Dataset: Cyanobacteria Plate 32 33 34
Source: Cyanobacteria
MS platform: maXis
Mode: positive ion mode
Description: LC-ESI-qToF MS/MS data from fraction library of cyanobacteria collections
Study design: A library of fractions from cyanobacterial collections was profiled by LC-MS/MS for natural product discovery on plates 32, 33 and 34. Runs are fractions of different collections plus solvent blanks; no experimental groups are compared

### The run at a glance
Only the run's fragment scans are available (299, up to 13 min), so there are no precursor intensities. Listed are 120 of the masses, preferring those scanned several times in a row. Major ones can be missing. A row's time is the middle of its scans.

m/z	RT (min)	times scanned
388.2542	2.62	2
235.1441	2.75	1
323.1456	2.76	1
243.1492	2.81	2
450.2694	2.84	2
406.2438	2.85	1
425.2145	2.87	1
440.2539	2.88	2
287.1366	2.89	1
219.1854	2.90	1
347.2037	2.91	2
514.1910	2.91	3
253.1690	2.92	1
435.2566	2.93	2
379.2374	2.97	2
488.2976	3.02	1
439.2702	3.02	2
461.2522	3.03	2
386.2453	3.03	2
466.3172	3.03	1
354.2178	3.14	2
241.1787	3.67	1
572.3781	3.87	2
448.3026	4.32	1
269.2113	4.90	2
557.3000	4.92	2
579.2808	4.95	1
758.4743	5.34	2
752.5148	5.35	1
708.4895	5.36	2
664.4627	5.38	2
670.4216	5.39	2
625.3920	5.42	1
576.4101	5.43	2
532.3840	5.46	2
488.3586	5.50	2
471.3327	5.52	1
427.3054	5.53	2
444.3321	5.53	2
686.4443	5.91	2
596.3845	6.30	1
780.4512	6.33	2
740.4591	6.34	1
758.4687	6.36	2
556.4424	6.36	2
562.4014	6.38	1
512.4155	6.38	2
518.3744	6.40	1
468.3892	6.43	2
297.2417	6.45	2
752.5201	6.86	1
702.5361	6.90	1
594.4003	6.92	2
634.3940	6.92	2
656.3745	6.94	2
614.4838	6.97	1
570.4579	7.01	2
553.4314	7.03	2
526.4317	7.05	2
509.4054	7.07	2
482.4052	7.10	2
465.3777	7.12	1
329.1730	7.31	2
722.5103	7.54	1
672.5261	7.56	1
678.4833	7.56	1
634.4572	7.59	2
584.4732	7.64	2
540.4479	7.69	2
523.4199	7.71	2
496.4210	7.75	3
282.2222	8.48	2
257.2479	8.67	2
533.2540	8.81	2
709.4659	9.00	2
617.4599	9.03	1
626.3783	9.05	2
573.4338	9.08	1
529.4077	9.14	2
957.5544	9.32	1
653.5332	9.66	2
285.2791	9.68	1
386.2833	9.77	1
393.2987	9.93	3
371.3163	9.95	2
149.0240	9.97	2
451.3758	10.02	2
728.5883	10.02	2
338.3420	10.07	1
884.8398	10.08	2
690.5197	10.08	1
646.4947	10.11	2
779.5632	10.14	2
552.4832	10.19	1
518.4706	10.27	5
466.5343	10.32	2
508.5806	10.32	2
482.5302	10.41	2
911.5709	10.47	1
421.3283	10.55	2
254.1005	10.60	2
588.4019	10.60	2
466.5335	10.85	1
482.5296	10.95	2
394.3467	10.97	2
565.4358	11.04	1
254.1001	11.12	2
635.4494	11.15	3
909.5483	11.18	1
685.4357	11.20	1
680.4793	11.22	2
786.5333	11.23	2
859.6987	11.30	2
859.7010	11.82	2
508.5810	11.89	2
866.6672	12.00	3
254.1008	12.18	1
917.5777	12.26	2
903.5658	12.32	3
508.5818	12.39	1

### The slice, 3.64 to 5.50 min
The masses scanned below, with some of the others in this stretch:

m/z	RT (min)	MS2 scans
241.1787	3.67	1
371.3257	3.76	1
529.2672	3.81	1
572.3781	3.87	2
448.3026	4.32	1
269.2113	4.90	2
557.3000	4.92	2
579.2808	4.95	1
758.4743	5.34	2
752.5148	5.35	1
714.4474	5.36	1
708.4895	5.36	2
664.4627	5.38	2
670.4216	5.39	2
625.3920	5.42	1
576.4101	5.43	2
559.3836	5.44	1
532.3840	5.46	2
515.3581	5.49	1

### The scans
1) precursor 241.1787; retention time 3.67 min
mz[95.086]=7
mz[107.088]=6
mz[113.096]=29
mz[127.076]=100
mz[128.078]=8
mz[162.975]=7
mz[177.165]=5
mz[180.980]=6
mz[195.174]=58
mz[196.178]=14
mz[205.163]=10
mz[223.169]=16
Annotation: Ion C14H25O3+, likely [M+H]+ of C14H24O3; structure open. (p = 0.76).
Peak formulas, by exact mass: 223.169 = C14H23O2+ (loss of H2O) | 195.174 = C13H23O+ (loss of CH2O2) | 127.076 = C7H11O2+ | 113.096 = C7H13O+ | 95.086 = C7H11+

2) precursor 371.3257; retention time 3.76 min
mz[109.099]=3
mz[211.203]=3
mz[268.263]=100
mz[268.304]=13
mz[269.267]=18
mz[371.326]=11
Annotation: Tentative composition C21H43N2O3+. A better scan would help confirm this. (p = 0.88).
Peak formulas, by exact mass: 371.326 = C21H43N2O3+ (precursor) | 268.263 = C17H34NO+

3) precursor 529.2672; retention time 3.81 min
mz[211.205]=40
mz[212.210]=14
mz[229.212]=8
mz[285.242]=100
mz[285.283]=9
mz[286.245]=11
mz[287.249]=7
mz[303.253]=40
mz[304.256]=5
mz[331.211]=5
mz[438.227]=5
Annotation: Tentatively the lipid SQMG 14:0 (C23H44O11S, [M+H]+). (p = 0.64).
Peak formulas, by exact mass: 303.253 = C17H35O4+ | 285.242 = C17H33O3+ | 211.205 = C14H27O+

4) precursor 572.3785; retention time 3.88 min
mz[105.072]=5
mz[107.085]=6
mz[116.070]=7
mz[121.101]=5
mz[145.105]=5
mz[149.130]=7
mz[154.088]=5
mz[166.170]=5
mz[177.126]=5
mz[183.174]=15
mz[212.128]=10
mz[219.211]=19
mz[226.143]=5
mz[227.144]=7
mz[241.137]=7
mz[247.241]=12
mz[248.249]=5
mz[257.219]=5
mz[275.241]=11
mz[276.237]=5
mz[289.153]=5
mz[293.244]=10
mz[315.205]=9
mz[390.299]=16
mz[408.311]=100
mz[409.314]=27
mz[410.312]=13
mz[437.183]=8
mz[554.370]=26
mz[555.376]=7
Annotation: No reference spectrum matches. No formula scored well. By mass alone: 121.101 C9H13+, 116.070 C5H10NO2+, 107.085 C8H11+.

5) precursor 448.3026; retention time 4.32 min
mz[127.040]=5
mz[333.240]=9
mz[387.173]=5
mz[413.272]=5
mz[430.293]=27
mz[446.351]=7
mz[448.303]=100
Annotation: Tentative composition C26H42NO5+. A better scan would help confirm this. (p = 0.83).
Peak formulas, by exact mass: 448.303 = C26H42NO5+ (precursor) | 430.293 = C26H40NO4+ (loss of H2O) | 127.040 = C6H7O3+

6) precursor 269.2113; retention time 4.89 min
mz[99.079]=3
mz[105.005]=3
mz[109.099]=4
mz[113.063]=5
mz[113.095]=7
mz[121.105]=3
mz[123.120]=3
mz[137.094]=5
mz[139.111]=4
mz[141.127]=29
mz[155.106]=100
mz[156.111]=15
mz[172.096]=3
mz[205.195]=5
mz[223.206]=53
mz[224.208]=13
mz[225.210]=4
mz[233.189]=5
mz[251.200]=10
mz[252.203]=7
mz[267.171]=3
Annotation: The ion is C16H29O3+. (p = 0.95).
Peak formulas, by exact mass: 251.200 = C16H27O2+ (loss of H2O) | 233.189 = C16H25O+ (loss of 2 H2O) | 223.206 = C15H27O+ (loss of CH2O2) | 205.195 = C15H25+ (loss of CH2O2 + H2O) | 155.106 = C9H15O2+ | 141.127 = C9H17O+ | 139.111 = C9H15O+

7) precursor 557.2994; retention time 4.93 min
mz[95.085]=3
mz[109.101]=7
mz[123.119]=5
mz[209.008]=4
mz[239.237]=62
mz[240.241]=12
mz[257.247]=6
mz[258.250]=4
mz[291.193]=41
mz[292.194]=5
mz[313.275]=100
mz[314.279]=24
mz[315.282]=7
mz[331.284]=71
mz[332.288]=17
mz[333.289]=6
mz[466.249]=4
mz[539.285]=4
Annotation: Ion C25H49O11S+, likely [M+H]+ of C25H48O11S; structure open. (p = 0.98). Class: Glycerolipids.
Peak formulas, by exact mass: 539.285 = C25H47O10S+ (loss of H2O) | 331.284 = C19H39O4+ | 313.275 = C19H37O3+ | 291.193 = C18H27O3+ | 257.247 = C16H33O2+ | 239.237 = C16H31O+ | 209.008 = C9H5O6+ | 109.101 = C8H13+

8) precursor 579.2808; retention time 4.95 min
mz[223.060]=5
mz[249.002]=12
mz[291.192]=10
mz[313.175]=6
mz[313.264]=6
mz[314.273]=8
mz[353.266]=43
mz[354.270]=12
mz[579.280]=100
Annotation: Elutes with scan 7, and together they fit one molecule, C25H48O11S, as [M+H]+ there and [M+Na]+ here. Tentatively the lipid SQMG 16:0 (C25H48O11S, [M+Na]+). A better scan would help confirm this. (p = 0.69).
Peak formulas, by exact mass: 579.280 = C25H48NaO11S+ (precursor) | 353.266 = C19H38NaO4+ | 291.192 = C16H28NaO3+ | 223.060 = C11H11O5+

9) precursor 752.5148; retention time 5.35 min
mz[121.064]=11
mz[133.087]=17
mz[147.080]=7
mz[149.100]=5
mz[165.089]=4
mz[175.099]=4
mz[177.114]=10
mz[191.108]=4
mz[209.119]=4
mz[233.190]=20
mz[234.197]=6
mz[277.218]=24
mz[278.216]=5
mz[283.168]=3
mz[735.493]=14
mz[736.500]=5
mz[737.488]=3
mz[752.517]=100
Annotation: The ion is C38H74NO13+. (p = 0.99).
Peak formulas, by exact mass: 752.517 = C38H74NO13+ (precursor) | 735.493 = C38H71O13+ (loss of NH3) | 283.168 = C19H23O2+ | 234.197 = C16H26O+• | 233.190 = C16H25O+ | 209.119 = C15H15N+• | 191.108 = C12H15O2+ | 177.114 = C11H15NO+• | 175.099 = C11H13NO+• | 147.080 = C10H11O+ | 121.064 = C8H9O+

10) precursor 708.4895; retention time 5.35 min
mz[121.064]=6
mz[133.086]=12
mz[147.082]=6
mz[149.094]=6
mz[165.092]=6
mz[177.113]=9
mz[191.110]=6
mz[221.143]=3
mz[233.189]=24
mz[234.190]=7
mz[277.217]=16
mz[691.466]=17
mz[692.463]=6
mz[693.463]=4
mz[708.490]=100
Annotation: Ion C36H70NO12+, likely [M+NH4]+ of C36H66O12; structure open. (p = 0.95).
Peak formulas, by exact mass: 708.490 = C36H70NO12+ (precursor) | 691.466 = C36H67O12+ (loss of NH3) | 277.217 = C18H29O2+ | 233.189 = C16H25O+ | 177.113 = C8H17O4+ | 165.092 = C10H13O2+ | 133.086 = C6H13O3+ | 121.064 = C8H9O+
Structure candidates for C36H66O12 [M+NH4]+, most likely first: Octoxynol-11, CC(C)(C)CC(C)(C)c1ccc(OCCOCCOCCOCCOCCOCCOCCOCCOCCOCCOCCO)cc1: 0.51 | CCCCCCCCc1ccc(OCCOCCOCCOCCOCCOCCOCCOCCOCCOCCOCCO)cc1: 0.11 | not listed: 0.38

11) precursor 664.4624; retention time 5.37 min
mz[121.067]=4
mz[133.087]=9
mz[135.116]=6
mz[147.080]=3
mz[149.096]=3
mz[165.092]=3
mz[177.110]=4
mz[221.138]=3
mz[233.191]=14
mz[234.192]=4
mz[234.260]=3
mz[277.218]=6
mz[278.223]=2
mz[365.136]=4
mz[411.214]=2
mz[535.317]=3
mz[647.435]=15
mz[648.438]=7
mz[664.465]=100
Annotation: Tentatively Oxtoxynol-10, CC(C)(C)CC(C)(C)c1ccc(OCCOCCOCCOCCOCCOCCOCCOCCOCCOCCO)cc1 (C34H62O11, [M+NH4]+). (p = 0.58). Class: Benzene and substituted derivatives.
Peak formulas, by exact mass: 664.465 = C34H66NO11+ (precursor) | 647.435 = C34H63O11+ (loss of NH3) | 277.218 = C18H29O2+ | 233.191 = C16H25O+ | 221.138 = C10H21O5+ | 149.096 = C10H13O+ | 147.080 = C10H11O+ | 135.116 = C10H15+ | 133.087 = C6H13O3+
Structure candidates for C34H62O11 [M+NH4]+, most likely first: Oxtoxynol-10, CC(C)(C)CC(C)(C)c1ccc(OCCOCCOCCOCCOCCOCCOCCOCCOCCOCCO)cc1: 0.58 | CCCCCCCCc1ccc(OCCOCCOCCOCCOCCOCCOCCOCCOCCOCCO)cc1: 0.10 | CCCCCC(C)(C)c1ccc(OCCOCCOCCOCCOCCOCCOCCOCCOCCOCCO)cc1: 0.04 | not listed: 0.28

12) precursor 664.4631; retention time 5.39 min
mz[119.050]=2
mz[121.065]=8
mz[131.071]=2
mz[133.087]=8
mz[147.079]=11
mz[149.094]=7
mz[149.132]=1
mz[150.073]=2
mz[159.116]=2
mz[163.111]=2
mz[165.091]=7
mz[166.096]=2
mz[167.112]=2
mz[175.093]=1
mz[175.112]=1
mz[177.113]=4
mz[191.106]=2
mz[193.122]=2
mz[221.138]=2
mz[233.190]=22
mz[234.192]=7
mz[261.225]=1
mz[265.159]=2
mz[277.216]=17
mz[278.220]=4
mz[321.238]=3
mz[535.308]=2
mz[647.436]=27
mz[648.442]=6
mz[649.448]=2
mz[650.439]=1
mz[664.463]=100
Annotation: Tentatively Oxtoxynol-10, CC(C)(C)CC(C)(C)c1ccc(OCCOCCOCCOCCOCCOCCOCCOCCOCCOCCO)cc1 (C34H62O11, [M+NH4]+). (p = 0.59). Class: Benzene and substituted derivatives.
Peak formulas, by exact mass: 664.463 = C34H66NO11+ (precursor) | 647.436 = C34H63O11+ (loss of NH3) | 535.308 = C26H47O11+ | 277.216 = C18H29O2+ | 265.159 = C19H21O+ | 233.190 = C16H25O+ | 221.138 = C10H21O5+ | 193.122 = C12H17O2+ | 191.106 = C12H15O2+ | 177.113 = C8H17O4+ | 175.112 = C12H15O+ | 165.091 = C10H13O2+ | 163.111 = C11H15O+ | 159.116 = C12H15+ | 149.132 = C11H17+ | 147.079 = C10H11O+ | 133.087 = C6H13O3+ | 131.071 = C6H11O3+ | 121.065 = C8H9O+
Structure candidates for C34H62O11 [M+NH4]+, most likely first: Oxtoxynol-10, CC(C)(C)CC(C)(C)c1ccc(OCCOCCOCCOCCOCCOCCOCCOCCOCCOCCO)cc1: 0.59 | CCCCCCCCc1ccc(OCCOCCOCCOCCOCCOCCOCCOCCOCCOCCO)cc1: 0.10 | CCCCCC(C)(C)c1ccc(OCCOCCOCCOCCOCCOCCOCCOCCOCCOCCO)cc1: 0.04 | not listed: 0.27

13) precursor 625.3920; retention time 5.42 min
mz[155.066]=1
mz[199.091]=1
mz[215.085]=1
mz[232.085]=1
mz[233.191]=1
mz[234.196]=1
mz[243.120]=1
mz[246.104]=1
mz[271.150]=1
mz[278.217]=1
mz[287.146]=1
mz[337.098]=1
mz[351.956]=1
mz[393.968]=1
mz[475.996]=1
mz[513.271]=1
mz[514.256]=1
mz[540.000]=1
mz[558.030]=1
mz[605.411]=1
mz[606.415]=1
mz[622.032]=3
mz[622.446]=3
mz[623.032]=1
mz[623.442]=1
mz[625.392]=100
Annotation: Tentative composition C32H58NaO10+.

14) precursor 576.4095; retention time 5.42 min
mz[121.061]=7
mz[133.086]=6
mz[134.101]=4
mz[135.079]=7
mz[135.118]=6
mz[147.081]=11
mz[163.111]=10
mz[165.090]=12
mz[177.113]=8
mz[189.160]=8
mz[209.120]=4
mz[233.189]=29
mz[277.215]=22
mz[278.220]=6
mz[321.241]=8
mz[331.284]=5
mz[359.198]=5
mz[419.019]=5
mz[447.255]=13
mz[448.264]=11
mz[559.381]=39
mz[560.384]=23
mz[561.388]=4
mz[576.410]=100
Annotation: Likely Anapoe-X-114, CC(C)(C)CC(C)(C)c1ccc(OCCOCCOCCOCCOCCOCCOCCOCCO)cc1 (C30H54O9, [M+NH4]+). (p = 0.72). Class: Benzene and substituted derivatives.
Peak formulas, by exact mass: 576.410 = C30H58NO9+ (precursor) | 559.381 = C30H55O9+ (loss of NH3) | 331.284 = C19H39O4+ | 277.215 = C18H29O2+ (*CCOCCOc1ccc(C(C)(C)CC(C)(C)C)cc1) | 233.189 = C16H25O+ (*CCOc1ccc(C(C)(C)CC(C)(C)C)cc1) | 209.120 = C15H15N+• | 177.113 = C8H17O4+ (*CCOCCOCCOCCO) | 165.090 = C10H13O2+ | 163.111 = C11H15O+ | 147.081 = C10H11O+ | 133.086 = C6H13O3+ (*CCOCCOCCO)
Structure candidates for C30H54O9 [M+NH4]+, most likely first: Anapoe-X-114, CC(C)(C)CC(C)(C)c1ccc(OCCOCCOCCOCCOCCOCCOCCOCCO)cc1: 0.72 | CCCCCCCCc1ccc(OCCOCCOCCOCCOCCOCCOCCOCCO)cc1: 0.04 | not listed: 0.24

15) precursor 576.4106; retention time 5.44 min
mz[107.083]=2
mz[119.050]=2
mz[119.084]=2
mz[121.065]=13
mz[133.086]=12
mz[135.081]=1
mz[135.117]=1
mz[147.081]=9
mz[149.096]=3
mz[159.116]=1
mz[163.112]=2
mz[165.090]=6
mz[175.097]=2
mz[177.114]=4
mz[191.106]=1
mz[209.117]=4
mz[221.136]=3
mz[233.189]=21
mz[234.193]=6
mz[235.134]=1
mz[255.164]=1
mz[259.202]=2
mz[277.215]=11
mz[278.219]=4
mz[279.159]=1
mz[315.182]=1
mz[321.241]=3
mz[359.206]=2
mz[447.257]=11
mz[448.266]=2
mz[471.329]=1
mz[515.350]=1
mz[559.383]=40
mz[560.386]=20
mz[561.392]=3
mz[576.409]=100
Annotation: Likely Anapoe-X-114, CC(C)(C)CC(C)(C)c1ccc(OCCOCCOCCOCCOCCOCCOCCOCCO)cc1 (C30H54O9, [M+NH4]+). (p = 0.73). Class: Benzene and substituted derivatives.
Peak formulas, by exact mass: 576.409 = C30H58NO9+ (precursor) | 559.383 = C30H55O9+ (loss of NH3) | 447.257 = C22H39O9+ (*c1ccc(OCCOCCOCCOCCOCCOCCOCCOCCO)cc1) | 359.206 = C18H31O7+ | 277.215 = C18H29O2+ (*CCOCCOc1ccc(C(C)(C)CC(C)(C)C)cc1) | 233.189 = C16H25O+ (*CCOc1ccc(C(C)(C)CC(C)(C)C)cc1) | 209.117 = C12H17O3+ | 165.090 = C10H13O2+ | 163.112 = C11H15O+ | 149.096 = C10H13O+ | 147.081 = C10H11O+ | 133.086 = C6H13O3+ (*CCOCCOCCO) | 121.065 = C8H9O+ | 119.050 = C8H7O+
Structure candidates for C30H54O9 [M+NH4]+, most likely first: Anapoe-X-114, CC(C)(C)CC(C)(C)c1ccc(OCCOCCOCCOCCOCCOCCOCCOCCO)cc1: 0.73 | CCCCCCCCc1ccc(OCCOCCOCCOCCOCCOCCOCCOCCO)cc1: 0.04 | not listed: 0.23

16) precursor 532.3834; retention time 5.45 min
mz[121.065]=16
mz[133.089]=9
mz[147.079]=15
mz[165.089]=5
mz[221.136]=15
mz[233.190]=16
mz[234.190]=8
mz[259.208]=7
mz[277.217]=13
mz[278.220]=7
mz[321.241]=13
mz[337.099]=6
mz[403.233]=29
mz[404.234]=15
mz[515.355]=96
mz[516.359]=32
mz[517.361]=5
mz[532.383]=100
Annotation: Tentative composition C28H54NO8+. This ion alone may not settle the call. (p = 0.59).
Peak formulas, by exact mass: 532.383 = C28H54NO8+ (precursor) | 515.355 = C28H51O8+ (loss of NH3) | 403.233 = C20H35O8+ | 277.217 = C18H29O2+ | 233.190 = C16H25O+ | 121.065 = C8H9O+

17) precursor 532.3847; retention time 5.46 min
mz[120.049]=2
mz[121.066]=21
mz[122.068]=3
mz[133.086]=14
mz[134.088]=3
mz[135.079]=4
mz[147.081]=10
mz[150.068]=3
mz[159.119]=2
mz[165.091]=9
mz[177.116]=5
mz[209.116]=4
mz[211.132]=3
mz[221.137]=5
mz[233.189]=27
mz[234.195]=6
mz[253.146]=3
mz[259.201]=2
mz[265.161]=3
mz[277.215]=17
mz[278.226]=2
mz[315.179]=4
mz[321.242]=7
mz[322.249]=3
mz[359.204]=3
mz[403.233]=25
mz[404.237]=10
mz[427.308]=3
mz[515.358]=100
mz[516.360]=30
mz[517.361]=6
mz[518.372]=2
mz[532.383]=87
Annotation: Likely CC(C)(C)CC(C)(C)c1ccc(OCCOCCOCCOCCOCCOCCOCCO)cc1 (C28H50O8, [M+NH4]+). (p = 0.75). Class: Benzene and substituted derivatives.
Peak formulas, by exact mass: 532.383 = C28H54NO8+ (precursor) | 515.358 = C28H51O8+ (loss of NH3) | 403.233 = C20H35O8+ (*c1ccc(OCCOCCOCCOCCOCCOCCOCCO)cc1) | 277.215 = C18H29O2+ (*CCOCCOc1ccc(C(C)(C)CC(C)(C)C)cc1) | 233.189 = C16H25O+ (*CCOc1ccc(C(C)(C)CC(C)(C)C)cc1) | 165.091 = C10H13O2+ | 147.081 = C10H11O+ | 121.066 = C8H9O+
Structure candidates for C28H50O8 [M+NH4]+, most likely first: CC(C)(C)CC(C)(C)c1ccc(OCCOCCOCCOCCOCCOCCOCCO)cc1: 0.75 | CCCCCC(C)(C)c1ccc(OCCOCCOCCOCCOCCOCCOCCO)cc1: 0.04 | not listed: 0.21

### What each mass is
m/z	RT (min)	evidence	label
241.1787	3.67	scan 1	probably C14H24O3 [M+H]+
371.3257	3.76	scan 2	tentatively C21H43N2O3+
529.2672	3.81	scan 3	tentatively SQMG 14:0, C23H44O11S [M+H]+
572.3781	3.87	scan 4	unknown
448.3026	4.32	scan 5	tentatively C26H42NO5+
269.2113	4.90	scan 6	C16H29O3+
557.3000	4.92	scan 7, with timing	probably [M+H]+ of the molecule that gives 579.2808 (tentatively SQMG 16:0)
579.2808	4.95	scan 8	tentatively SQMG 16:0, C25H48O11S [M+Na]+
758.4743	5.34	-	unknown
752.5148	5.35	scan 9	C38H74NO13+
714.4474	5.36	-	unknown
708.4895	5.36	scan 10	probably C36H66O12 [M+NH4]+
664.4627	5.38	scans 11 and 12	tentatively Oxtoxynol-10, C34H62O11 [M+NH4]+, usually a lab contaminant
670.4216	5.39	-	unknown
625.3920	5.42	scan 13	tentatively C32H58NaO10+
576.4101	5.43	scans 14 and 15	likely Anapoe-X-114, C30H54O9 [M+NH4]+, usually a lab contaminant
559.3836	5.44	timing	probably [M+H]+ of the molecule that gives 576.4101 (likely Anapoe-X-114), usually a lab contaminant
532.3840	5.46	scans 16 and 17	likely CC(C)(C)CC(C)(C)c1ccc(OCCOCCOCCOCCOCCOCCOCCO)cc1, C28H50O8 [M+NH4]+, usually a lab contaminant
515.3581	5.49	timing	probably [M+H]+ of the molecule that gives 532.3840 (C28H50O8), usually a lab contaminant

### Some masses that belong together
- At 4.95 min, 2 masses probably come from one molecule, tentatively SQMG 16:0 (C25H48O11S): 579.2808 [M+Na]+ and 557.3000 [M+H]+.
- At 5.43 min, 2 masses probably come from one molecule, likely Anapoe-X-114 (C30H54O9), usually a lab contaminant: 576.4101 [M+NH4]+ and 559.3836 [M+H]+.
- At 5.46 min, 2 masses probably come from one molecule, likely CC(C)(C)CC(C)(C)c1ccc(OCCOCCOCCOCCOCCOCCOCCO)cc1 (C28H50O8), usually a lab contaminant: 532.3840 [M+NH4]+ and 515.3581 [M+H]+.